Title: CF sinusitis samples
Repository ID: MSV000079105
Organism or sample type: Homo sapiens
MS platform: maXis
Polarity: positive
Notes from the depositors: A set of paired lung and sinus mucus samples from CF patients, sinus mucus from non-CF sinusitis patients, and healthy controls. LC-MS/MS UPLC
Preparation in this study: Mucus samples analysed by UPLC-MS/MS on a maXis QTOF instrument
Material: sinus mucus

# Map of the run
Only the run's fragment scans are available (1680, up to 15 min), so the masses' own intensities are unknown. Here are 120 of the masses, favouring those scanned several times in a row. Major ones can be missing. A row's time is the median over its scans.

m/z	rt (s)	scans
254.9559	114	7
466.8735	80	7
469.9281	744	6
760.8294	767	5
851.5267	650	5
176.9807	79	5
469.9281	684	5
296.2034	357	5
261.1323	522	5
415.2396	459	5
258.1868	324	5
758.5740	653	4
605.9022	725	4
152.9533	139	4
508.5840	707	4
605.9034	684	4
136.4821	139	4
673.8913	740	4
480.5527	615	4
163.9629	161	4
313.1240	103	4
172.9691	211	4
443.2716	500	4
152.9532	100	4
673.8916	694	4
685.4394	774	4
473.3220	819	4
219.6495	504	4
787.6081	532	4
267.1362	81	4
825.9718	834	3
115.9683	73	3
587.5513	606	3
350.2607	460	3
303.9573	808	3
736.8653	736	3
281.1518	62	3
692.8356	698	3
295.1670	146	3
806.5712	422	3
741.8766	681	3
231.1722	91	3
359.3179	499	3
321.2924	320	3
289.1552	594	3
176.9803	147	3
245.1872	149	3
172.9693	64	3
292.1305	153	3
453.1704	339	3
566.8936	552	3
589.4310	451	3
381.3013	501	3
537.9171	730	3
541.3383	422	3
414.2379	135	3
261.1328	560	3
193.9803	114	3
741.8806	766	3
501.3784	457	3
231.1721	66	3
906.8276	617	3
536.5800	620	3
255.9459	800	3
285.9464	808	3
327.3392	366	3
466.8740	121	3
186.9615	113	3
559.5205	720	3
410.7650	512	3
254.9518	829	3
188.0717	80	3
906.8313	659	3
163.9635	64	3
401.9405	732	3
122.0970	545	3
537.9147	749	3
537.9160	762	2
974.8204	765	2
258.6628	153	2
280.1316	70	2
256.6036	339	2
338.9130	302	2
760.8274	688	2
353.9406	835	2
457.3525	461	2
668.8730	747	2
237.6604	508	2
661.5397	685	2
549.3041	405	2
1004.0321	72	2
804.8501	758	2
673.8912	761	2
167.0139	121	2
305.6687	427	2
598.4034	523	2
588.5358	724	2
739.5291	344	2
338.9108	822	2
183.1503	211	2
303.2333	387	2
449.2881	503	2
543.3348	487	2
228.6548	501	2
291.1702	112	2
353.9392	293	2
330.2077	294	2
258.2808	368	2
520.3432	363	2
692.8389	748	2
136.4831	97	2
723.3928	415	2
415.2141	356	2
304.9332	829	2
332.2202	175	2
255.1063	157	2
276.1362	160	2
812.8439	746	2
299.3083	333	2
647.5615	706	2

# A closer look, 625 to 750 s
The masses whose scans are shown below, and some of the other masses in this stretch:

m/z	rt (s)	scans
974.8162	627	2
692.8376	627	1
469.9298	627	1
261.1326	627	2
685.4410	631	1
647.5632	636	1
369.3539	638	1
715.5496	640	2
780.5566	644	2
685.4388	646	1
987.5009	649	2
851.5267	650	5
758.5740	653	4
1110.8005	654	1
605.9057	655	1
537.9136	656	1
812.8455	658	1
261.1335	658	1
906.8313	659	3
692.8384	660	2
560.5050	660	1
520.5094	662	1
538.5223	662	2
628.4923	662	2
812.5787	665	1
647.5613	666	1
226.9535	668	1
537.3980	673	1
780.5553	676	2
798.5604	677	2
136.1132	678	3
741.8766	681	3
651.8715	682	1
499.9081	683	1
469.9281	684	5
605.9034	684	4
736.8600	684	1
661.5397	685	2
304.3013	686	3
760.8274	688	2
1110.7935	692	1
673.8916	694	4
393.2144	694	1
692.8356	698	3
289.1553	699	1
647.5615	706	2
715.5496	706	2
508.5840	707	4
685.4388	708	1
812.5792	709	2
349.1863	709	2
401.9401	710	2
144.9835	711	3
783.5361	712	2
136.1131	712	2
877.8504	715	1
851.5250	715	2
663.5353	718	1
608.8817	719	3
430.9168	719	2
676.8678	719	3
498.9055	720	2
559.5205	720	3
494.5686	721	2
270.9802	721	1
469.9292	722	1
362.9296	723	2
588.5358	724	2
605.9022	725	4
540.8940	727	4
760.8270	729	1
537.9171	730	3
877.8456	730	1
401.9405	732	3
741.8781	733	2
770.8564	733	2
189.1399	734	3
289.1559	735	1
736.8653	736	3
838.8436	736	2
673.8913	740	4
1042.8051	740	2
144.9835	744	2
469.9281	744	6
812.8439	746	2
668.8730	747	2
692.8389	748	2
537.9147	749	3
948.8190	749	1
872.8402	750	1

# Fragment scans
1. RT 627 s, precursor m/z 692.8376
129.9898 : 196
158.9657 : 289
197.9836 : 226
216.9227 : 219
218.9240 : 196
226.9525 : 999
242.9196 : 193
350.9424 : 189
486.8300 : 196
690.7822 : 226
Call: Reads as inorganic or metal-containing ion.

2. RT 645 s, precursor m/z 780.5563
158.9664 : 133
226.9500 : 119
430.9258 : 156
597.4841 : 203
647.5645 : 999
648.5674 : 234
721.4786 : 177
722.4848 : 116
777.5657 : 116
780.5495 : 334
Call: Losses from the precursor: C3H9N to 721.4786. C42H80NNaO8P+; most likely C42H80NO8P as [M+Na]+. No structure assigned.

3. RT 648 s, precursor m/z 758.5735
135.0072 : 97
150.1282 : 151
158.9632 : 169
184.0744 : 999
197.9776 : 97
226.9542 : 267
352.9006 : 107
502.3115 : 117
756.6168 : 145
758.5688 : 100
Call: Fragment formulas: 184.0744 C5H15NO4P+, 150.1282 C10H16N+. Fragments are those of a phosphatidylcholine. Mass fits PC 34:2, C42H80NO8P, as [M+H]+.

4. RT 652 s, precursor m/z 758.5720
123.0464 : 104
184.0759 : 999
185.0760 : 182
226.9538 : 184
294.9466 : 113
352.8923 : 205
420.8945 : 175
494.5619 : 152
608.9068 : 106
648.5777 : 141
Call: Likely the lipid PC 34:2 (C42H80NO8P, [M+H]+).

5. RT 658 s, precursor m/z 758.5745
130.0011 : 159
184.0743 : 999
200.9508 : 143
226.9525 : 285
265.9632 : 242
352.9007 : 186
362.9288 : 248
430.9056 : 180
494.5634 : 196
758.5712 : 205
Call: [M+H]+ of PC 34:2, C42H80NO8P (rule-based lipid annotation).

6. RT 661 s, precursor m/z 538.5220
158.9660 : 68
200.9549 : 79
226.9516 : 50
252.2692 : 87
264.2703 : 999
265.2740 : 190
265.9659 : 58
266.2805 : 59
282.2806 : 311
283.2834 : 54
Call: The fragments point to ceramide: Cer 18:1;O2/16:0, C34H67NO3, [M+H]+.

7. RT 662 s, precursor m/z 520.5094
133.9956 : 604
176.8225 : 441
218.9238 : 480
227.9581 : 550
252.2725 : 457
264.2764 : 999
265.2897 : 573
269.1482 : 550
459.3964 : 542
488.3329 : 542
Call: Ion formula probably C34H66NO2+. A better scan would help confirm this. Some main peaks are unassigned, so the spectrum may be mixed.

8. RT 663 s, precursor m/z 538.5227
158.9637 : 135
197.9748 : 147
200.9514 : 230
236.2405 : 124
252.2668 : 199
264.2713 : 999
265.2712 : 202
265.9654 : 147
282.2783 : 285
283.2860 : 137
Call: Cer 18:1;O2/16:0, C34H67NO3, [M+H]+; ceramide by its class-specific fragments.

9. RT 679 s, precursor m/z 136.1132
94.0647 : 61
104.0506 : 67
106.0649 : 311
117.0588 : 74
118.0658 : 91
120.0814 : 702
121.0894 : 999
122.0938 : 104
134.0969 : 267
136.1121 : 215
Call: Fragments: 120.0814 C8H10N+, 106.0649 C7H8N+. The ion is C9H14N+.

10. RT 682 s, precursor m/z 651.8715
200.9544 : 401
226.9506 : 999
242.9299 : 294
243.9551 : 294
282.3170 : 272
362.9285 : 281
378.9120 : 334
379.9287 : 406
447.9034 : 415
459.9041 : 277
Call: Reads as inorganic or metal-containing ion.

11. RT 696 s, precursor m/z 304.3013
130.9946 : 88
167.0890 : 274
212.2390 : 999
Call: The ion is C21H38N+.

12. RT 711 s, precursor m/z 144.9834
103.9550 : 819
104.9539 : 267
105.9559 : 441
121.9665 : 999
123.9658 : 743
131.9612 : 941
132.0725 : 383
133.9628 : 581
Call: Reads as inorganic or metal-containing ion.

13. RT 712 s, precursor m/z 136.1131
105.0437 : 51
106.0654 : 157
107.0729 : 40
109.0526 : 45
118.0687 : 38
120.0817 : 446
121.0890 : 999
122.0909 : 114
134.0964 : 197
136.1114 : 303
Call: Ion formula probably C9H14N+. This spectrum alone may not be enough to confirm it.

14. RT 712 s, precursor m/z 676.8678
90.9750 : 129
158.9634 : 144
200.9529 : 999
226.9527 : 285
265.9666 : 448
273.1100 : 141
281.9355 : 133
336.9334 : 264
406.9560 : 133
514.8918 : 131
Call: Reads as inorganic or metal-containing ion.

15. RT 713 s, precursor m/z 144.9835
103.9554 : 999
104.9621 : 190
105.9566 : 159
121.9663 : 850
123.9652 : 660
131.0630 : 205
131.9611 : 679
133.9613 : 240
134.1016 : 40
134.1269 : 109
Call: Reads as inorganic or metal-containing ion.

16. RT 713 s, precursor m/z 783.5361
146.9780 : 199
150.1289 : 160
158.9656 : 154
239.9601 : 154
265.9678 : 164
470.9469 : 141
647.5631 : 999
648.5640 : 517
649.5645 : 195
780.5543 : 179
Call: Formula: undetermined. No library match.

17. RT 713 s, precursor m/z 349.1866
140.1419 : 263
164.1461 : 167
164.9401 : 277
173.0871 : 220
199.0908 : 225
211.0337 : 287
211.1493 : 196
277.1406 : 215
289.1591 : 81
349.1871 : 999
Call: Ion formula probably C18H23F2N4O+. A better scan would help confirm this.

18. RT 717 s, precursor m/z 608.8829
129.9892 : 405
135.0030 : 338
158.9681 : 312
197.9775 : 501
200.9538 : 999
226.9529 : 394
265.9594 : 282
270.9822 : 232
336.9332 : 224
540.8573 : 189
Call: Reads as inorganic or metal-containing ion.

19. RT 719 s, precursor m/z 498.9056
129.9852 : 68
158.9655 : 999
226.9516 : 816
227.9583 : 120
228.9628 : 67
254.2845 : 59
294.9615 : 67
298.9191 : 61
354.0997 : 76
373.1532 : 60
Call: Reads as salt cluster ion.

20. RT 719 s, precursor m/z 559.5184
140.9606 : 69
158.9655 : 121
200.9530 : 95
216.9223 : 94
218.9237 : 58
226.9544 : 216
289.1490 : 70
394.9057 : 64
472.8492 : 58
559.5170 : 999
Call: Reads as inorganic or metal-containing ion.

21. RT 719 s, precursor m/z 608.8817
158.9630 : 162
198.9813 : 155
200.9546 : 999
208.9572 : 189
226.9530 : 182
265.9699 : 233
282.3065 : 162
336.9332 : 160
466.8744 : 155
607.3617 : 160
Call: Reads as inorganic or metal-containing ion.

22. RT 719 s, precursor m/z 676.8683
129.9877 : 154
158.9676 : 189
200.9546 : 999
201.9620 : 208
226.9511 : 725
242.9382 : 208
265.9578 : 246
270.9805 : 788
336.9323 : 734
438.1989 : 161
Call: Reads as inorganic or metal-containing ion.

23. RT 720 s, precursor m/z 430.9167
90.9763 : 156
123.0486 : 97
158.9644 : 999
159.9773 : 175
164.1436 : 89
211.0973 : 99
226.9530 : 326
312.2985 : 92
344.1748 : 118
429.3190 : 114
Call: Reads as salt cluster ion.

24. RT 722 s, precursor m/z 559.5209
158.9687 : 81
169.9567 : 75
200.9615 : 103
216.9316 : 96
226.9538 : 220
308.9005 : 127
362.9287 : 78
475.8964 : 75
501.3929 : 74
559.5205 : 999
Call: Reads as inorganic or metal-containing ion.

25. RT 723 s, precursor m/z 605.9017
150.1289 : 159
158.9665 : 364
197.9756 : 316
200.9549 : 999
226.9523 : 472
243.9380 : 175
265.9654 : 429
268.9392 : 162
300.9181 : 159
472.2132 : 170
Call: Reads as inorganic or metal-containing ion.

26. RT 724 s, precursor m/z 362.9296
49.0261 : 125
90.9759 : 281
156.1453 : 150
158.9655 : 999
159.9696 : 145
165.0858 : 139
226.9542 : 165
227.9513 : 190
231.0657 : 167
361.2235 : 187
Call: Reads as salt cluster ion. A better scan would help confirm this.

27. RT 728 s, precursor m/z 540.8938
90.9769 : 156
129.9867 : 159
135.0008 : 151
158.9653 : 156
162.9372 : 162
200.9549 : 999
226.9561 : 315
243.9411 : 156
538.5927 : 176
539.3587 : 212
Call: Reads as inorganic or metal-containing ion.

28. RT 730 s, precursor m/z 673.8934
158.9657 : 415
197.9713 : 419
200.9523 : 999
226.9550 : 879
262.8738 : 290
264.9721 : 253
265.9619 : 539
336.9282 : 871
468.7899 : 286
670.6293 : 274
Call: Reads as inorganic or metal-containing ion.

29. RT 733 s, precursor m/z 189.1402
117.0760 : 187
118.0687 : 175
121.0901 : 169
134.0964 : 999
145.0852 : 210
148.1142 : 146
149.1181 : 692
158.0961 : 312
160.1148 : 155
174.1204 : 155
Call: Ion formula probably C12H17N2+. Some main peaks are unassigned, so the spectrum may be mixed.

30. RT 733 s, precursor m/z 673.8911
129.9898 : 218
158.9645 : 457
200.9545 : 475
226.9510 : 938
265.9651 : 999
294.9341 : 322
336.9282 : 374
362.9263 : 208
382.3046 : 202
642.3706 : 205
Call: Reads as inorganic or metal-containing ion.

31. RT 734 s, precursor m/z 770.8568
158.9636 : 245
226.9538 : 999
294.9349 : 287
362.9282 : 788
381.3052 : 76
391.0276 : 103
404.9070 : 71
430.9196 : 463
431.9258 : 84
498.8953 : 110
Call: Reads as salt cluster ion. A better scan would help confirm this.

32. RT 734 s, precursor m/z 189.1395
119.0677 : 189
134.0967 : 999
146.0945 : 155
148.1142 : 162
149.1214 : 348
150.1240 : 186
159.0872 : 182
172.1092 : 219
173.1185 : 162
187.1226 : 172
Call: C12H17N2+; most likely C12H16N2 as [M+H]+. No structure assigned.

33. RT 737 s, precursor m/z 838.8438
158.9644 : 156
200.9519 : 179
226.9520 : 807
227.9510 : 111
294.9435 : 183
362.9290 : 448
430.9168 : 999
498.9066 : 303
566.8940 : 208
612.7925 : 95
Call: Reads as salt cluster ion.

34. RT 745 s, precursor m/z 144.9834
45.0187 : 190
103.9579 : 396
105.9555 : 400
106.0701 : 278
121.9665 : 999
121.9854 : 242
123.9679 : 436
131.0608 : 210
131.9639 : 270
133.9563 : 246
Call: Reads as inorganic or metal-containing ion.

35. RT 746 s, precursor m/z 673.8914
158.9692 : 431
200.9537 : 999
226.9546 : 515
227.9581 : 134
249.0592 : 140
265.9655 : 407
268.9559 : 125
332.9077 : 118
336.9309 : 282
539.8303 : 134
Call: Reads as inorganic or metal-containing ion.

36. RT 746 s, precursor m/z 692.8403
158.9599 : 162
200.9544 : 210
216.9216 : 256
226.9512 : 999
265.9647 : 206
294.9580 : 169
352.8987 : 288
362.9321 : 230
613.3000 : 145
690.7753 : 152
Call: Reads as inorganic or metal-containing ion.

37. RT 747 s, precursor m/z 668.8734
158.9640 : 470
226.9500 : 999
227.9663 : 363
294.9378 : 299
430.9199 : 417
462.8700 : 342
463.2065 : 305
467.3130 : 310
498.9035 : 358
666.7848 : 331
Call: Reads as inorganic or metal-containing ion.

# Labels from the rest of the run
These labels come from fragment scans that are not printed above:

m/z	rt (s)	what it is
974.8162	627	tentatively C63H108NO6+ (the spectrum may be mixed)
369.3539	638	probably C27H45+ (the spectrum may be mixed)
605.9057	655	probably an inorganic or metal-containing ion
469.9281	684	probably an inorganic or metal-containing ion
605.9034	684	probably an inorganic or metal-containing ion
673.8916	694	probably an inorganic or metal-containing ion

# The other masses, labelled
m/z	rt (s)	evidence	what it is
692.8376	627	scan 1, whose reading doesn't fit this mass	unlabelled
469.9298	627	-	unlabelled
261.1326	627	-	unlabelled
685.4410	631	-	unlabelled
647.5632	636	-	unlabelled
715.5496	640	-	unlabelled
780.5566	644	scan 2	probably C42H80NO8P [M+Na]+
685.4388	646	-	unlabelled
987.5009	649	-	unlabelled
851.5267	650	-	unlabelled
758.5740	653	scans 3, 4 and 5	PC 34:2, C42H80NO8P [M+H]+
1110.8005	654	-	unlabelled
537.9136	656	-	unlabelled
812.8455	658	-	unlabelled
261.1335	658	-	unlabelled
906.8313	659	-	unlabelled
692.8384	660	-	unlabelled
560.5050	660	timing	probably [M+Na]+ of the molecule that gives 538.5223 (Cer 18:1;O2/16:0)
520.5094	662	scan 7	tentatively C34H66NO2+ (the spectrum may be mixed)
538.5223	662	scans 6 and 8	Cer 18:1;O2/16:0, C34H67NO3 [M+H]+
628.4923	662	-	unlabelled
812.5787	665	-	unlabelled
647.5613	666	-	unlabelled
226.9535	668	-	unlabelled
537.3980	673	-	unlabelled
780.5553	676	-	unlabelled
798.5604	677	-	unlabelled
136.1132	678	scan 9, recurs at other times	C9H14N+ (perhaps background, or a peak's tail)
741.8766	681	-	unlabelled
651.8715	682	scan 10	probably an inorganic or metal-containing ion
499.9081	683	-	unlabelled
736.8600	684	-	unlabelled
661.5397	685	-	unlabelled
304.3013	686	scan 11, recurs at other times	C21H38N+ (perhaps background, or a peak's tail)
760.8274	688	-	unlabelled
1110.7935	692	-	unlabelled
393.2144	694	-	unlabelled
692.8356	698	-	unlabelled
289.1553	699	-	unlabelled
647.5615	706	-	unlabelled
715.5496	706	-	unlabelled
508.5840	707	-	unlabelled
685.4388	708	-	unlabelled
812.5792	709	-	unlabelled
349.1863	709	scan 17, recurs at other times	tentatively C18H23F2N4O+ (perhaps background, or a peak's tail)
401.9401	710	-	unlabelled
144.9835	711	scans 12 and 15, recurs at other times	probably an inorganic or metal-containing ion (perhaps background, or a peak's tail)
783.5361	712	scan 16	unlabelled
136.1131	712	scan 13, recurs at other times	tentatively C9H14N+ (perhaps background, or a peak's tail)
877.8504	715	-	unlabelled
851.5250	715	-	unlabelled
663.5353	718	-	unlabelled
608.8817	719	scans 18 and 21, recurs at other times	probably an inorganic or metal-containing ion (perhaps background, or a peak's tail)
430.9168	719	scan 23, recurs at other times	probably a salt cluster ion (perhaps background, or a peak's tail)
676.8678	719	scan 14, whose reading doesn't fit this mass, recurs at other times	unlabelled (perhaps background, or a peak's tail)
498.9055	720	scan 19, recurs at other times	probably a salt cluster ion (perhaps background, or a peak's tail)
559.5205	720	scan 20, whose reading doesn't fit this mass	unlabelled
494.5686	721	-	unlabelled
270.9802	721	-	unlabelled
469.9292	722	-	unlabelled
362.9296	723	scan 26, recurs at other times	probably a salt cluster ion (perhaps background, or a peak's tail)
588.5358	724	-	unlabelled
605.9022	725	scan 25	probably an inorganic or metal-containing ion
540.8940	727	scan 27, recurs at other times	probably an inorganic or metal-containing ion (perhaps background, or a peak's tail)
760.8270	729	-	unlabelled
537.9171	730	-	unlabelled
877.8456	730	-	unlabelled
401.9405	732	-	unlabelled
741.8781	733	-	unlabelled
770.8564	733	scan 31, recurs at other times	probably a salt cluster ion (perhaps background, or a peak's tail)
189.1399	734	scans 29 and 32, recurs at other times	probably C12H16N2 [M+H]+ (perhaps background, or a peak's tail)
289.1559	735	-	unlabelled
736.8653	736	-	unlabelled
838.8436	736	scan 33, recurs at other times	probably a salt cluster ion (perhaps background, or a peak's tail)
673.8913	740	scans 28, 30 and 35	probably an inorganic or metal-containing ion
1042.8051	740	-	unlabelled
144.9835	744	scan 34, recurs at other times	probably an inorganic or metal-containing ion (perhaps background, or a peak's tail)
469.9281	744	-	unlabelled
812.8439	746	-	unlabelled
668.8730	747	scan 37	probably an inorganic or metal-containing ion
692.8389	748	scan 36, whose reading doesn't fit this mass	unlabelled
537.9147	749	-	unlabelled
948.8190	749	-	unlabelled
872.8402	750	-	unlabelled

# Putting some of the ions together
- At 662 s, 2 masses probably come from one molecule, Cer 18:1;O2/16:0 (C34H67NO3): 538.5223 [M+H]+ and 560.5050 [M+Na]+.